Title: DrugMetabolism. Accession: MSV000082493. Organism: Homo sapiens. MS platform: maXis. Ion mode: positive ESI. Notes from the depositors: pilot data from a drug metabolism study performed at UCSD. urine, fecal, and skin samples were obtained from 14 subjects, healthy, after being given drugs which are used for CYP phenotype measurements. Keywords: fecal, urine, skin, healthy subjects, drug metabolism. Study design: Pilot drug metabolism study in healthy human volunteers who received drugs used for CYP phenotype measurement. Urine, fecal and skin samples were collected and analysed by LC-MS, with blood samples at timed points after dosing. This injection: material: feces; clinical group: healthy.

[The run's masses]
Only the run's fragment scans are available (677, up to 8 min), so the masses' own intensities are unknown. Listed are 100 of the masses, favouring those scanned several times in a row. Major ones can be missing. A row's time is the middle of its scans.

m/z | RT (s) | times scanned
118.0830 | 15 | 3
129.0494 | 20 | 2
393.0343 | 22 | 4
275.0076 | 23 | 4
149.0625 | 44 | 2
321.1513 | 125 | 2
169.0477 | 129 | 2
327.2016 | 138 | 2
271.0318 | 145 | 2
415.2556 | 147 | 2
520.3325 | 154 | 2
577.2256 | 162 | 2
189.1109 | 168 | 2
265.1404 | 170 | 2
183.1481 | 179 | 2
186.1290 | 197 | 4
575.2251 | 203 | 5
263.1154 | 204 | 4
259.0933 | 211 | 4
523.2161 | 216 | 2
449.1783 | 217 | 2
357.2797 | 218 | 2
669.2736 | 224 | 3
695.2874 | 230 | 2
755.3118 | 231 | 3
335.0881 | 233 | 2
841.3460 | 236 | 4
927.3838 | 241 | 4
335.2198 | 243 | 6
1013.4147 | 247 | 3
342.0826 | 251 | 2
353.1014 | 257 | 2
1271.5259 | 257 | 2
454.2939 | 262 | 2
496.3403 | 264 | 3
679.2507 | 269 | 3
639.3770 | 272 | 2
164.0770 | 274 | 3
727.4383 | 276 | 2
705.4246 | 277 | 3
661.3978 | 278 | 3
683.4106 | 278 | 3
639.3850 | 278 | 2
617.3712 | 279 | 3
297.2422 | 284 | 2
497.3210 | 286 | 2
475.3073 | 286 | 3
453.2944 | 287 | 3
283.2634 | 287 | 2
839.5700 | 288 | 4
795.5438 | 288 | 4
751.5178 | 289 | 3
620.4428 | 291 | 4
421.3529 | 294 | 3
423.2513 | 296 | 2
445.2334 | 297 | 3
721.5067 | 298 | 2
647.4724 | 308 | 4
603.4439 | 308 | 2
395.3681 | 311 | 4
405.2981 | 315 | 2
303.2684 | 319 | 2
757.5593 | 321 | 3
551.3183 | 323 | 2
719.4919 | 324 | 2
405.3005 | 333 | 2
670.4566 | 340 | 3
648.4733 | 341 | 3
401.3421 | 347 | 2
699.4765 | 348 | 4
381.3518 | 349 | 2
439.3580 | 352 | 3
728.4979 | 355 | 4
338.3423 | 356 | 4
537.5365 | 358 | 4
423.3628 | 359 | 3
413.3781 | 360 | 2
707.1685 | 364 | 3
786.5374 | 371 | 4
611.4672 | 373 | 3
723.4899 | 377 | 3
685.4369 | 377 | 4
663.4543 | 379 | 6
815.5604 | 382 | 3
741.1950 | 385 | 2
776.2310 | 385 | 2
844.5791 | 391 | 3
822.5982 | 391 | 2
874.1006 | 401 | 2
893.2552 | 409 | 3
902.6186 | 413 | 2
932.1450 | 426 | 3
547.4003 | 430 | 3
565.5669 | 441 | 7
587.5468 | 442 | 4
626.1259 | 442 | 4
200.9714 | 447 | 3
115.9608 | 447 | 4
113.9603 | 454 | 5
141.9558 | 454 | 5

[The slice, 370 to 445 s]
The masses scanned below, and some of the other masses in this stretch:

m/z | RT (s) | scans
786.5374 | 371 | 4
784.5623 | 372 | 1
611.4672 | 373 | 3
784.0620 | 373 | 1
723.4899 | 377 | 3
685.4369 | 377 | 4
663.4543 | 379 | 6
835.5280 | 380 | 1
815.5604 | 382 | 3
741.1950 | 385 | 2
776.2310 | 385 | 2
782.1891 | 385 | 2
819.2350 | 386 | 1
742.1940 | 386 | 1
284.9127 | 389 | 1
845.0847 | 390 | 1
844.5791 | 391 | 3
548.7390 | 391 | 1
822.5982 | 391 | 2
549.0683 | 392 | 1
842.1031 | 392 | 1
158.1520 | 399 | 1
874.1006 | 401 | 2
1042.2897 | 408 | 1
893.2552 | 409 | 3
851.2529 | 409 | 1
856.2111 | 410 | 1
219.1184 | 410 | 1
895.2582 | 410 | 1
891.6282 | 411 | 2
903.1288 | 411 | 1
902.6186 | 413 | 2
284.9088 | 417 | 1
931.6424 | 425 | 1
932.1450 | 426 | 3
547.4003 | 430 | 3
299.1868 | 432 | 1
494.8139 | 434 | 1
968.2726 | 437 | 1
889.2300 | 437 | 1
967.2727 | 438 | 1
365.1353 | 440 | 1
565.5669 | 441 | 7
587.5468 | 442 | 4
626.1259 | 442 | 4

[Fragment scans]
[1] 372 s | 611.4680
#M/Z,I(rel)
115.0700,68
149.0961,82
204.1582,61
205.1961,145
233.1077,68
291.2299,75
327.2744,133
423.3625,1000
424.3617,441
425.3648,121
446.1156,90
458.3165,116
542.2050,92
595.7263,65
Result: Likely formula C39H62O5 ([M+H]+, ion C39H63O5+). Class: Prenol lipids. A better scan would help confirm this.
Annotated peaks: 423.3625: C30H47O+ | 291.2299: C19H31O2+ | 205.1961: C15H25+ | 149.0961: C10H13O+

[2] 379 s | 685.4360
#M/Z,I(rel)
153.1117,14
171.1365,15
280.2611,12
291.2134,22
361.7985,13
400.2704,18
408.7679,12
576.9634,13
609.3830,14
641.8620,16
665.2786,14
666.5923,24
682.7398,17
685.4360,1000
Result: Ion formula C42H63NaO4P+; adduct and structure open. Another ion of the same compound would help confirm this.

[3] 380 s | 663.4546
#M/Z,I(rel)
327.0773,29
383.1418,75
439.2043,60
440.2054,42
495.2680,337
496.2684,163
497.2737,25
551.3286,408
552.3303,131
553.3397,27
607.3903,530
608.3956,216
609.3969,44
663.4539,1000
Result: [M+H]+ of Tris(2,4-di-tert-butylphenyl)phosphate (C42H63O4P); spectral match. CC(C)(C)c1ccc(OP(=O)(Oc2ccc(C(C)(C)C)cc2C(C)(C)C)Oc2ccc(C(C)(C)C)cc2C(C)(C)C)c(C(C)(C)C)c1. (Organic phosphoric acids and derivatives).
Annotated peaks: 663.4539: precursor | 607.3903: C38H56O4P+ loss of C4H8 | 553.3397: C34H50O4P+ | 551.3286: C34H48O4P+ | 495.2680: C30H40O4P+ | 439.2043: C26H32O4P+ | 383.1418: C22H24O4P+

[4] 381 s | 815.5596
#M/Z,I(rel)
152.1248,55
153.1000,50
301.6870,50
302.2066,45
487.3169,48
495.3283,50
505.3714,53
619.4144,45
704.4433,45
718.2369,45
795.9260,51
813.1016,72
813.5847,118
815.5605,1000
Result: Best ion formula, uncertain: C46H81NaO8P+. Another ion of the same compound would help confirm this.

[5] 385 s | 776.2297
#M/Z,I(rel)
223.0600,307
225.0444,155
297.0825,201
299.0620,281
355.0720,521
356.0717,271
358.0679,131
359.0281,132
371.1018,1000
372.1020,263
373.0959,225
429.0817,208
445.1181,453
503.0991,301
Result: Reads as siloxane background ion. A better scan would help confirm this.

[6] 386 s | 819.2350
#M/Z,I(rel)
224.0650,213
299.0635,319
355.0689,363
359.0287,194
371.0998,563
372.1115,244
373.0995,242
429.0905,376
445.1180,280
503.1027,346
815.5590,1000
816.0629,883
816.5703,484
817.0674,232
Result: Reads as siloxane background ion. A better scan would help confirm this.

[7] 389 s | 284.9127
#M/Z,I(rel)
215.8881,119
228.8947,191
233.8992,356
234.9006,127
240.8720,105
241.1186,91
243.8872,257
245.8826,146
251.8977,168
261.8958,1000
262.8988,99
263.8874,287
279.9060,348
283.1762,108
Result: Reads as inorganic or metal-containing ion.

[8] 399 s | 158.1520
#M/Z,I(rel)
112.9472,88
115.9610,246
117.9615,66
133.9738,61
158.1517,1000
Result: Reads as inorganic or metal-containing ion. A better scan would help confirm this.

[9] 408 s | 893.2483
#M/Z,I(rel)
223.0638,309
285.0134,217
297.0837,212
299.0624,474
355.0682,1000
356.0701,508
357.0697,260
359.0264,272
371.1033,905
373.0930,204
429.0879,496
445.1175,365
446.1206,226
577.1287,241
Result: Reads as siloxane background ion. A better scan would help confirm this.

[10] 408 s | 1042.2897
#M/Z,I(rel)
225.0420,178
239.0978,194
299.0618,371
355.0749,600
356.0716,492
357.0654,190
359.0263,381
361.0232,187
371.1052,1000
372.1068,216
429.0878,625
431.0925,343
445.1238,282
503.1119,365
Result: Reads as siloxane background ion.

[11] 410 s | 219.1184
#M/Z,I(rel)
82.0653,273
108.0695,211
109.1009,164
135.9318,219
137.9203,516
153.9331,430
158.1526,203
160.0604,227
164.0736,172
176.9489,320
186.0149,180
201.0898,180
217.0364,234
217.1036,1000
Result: By mass alone: 109.1009 C8H13+, 82.0653 C5H8N+. No formula scored well. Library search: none.

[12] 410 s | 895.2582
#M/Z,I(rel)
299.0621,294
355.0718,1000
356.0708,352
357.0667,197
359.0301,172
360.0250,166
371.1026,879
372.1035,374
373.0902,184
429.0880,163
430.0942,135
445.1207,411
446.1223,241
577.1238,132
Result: Reads as siloxane background ion.

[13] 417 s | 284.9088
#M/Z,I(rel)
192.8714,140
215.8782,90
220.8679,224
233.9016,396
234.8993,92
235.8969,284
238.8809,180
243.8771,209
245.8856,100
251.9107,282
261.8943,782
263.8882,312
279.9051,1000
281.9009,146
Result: Reads as inorganic or metal-containing ion.

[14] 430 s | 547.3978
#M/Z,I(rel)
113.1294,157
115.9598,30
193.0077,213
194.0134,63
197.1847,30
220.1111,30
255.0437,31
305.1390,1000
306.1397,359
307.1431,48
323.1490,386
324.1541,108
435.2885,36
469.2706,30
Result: Likely formula C33H54O6 ([M+H]+, ion C33H55O6+). A better scan would help confirm this.
Annotated peaks: 323.1490: C17H23O6+ | 305.1390: C17H21O5+

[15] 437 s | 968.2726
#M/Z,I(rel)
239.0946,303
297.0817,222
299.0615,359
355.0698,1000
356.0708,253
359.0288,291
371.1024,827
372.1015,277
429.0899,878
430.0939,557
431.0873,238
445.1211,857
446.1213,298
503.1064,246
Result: Reads as siloxane background ion.

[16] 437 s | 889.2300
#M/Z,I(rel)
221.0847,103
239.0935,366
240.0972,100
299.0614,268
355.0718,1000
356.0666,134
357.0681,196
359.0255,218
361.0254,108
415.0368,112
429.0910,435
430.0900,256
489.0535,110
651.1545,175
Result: Reads as siloxane background ion.

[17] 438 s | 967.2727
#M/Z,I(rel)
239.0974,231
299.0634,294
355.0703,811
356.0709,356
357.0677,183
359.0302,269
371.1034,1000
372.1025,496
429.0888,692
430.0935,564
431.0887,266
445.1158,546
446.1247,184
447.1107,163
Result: Reads as siloxane background ion. A better scan would help confirm this.

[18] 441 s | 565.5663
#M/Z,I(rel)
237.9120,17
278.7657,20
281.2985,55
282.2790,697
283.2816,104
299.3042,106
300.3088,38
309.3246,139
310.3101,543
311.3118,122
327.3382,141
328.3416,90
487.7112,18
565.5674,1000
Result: [M+H]+ of C36H72N2O2; probably N-[2-(hexadecanoylamino)ethyl]octadecanamide, CCCCCCCCCCCCCCCCCC(=O)NCCNC(=O)CCCCCCCCCCCCCCC or a near isomer.
Annotated peaks: 565.5674: precursor | 327.3382: C20H43N2O+ | 310.3101: C20H40NO+ | 309.3246: C20H41N2+ | 299.3042: C18H39N2O+ | 282.2790: C18H36NO+

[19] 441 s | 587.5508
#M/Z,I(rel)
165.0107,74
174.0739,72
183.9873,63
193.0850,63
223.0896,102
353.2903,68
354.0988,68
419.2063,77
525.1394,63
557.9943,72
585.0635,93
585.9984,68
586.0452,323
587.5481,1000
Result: Appears at about the same time as scan 18, and the two masses fit one molecule, C36H72N2O2, as [M+H]+ there and [M+Na]+ here. That would make the ion C36H72N2NaO2+.

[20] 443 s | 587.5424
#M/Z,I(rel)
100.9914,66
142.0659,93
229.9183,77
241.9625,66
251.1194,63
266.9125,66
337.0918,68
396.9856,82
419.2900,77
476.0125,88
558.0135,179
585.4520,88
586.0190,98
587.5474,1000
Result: Appears at about the same time as scan 18, and together they fit one molecule, C36H72N2O2, as [M+H]+ there and [M+Na]+ here. That would make the ion C36H72N2NaO2+.

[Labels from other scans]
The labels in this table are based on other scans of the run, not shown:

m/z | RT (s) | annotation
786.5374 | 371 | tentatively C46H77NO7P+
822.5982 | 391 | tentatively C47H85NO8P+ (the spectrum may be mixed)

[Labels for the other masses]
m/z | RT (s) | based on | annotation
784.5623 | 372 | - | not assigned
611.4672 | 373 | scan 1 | probably C39H62O5 [M+H]+
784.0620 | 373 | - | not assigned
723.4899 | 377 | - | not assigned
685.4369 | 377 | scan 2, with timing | probably [M+Na]+ of the molecule that gives 663.4543 (putatively Tris(2,4-di-tert-butylphenyl)phosphate), usually a lab contaminant
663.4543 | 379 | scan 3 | putatively Tris(2,4-di-tert-butylphenyl)phosphate, C42H63O4P [M+H]+, usually a lab contaminant
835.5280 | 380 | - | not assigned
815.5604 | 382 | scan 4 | tentatively C46H81NaO8P+
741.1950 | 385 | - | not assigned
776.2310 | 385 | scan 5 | probably a siloxane background ion
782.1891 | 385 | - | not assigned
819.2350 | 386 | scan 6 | probably a siloxane background ion
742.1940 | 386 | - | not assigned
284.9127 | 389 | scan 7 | probably an inorganic or metal-containing ion
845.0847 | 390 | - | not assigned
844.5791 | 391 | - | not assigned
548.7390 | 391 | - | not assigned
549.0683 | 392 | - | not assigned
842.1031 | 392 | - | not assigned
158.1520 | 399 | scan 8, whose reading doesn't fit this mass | not assigned
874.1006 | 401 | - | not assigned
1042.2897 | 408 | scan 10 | probably a siloxane background ion
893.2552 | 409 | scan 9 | probably a siloxane background ion
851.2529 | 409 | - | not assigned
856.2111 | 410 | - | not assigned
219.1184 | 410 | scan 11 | not assigned
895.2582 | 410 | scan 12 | probably a siloxane background ion
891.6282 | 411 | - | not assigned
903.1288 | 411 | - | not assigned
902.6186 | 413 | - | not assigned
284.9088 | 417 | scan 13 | probably an inorganic or metal-containing ion
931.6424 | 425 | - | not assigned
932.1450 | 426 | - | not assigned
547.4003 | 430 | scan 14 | probably C33H54O6 [M+H]+
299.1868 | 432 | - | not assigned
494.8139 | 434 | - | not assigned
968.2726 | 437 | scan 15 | probably a siloxane background ion
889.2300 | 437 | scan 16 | probably a siloxane background ion
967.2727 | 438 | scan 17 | probably a siloxane background ion
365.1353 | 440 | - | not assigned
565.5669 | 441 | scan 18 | likely N-[2-(hexadecanoylamino)ethyl]octadecanamide or an isomer, C36H72N2O2 [M+H]+, usually a lab contaminant
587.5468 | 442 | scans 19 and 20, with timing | probably [M+Na]+ of the molecule that gives 565.5669 (likely N-[2-(hexadecanoylamino)ethyl]octadecanamide or an isomer), usually a lab contaminant
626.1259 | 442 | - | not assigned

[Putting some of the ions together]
- At 379 s, 2 masses probably come from one molecule, putatively Tris(2,4-di-tert-butylphenyl)phosphate (C42H63O4P), usually a lab contaminant: 663.4543 [M+H]+ and 685.4369 [M+Na]+.
- At 441 s, 2 masses probably come from one molecule, likely N-[2-(hexadecanoylamino)ethyl]octadecanamide or an isomer (C36H72N2O2), usually a lab contaminant: 565.5669 [M+H]+ and 587.5468 [M+Na]+.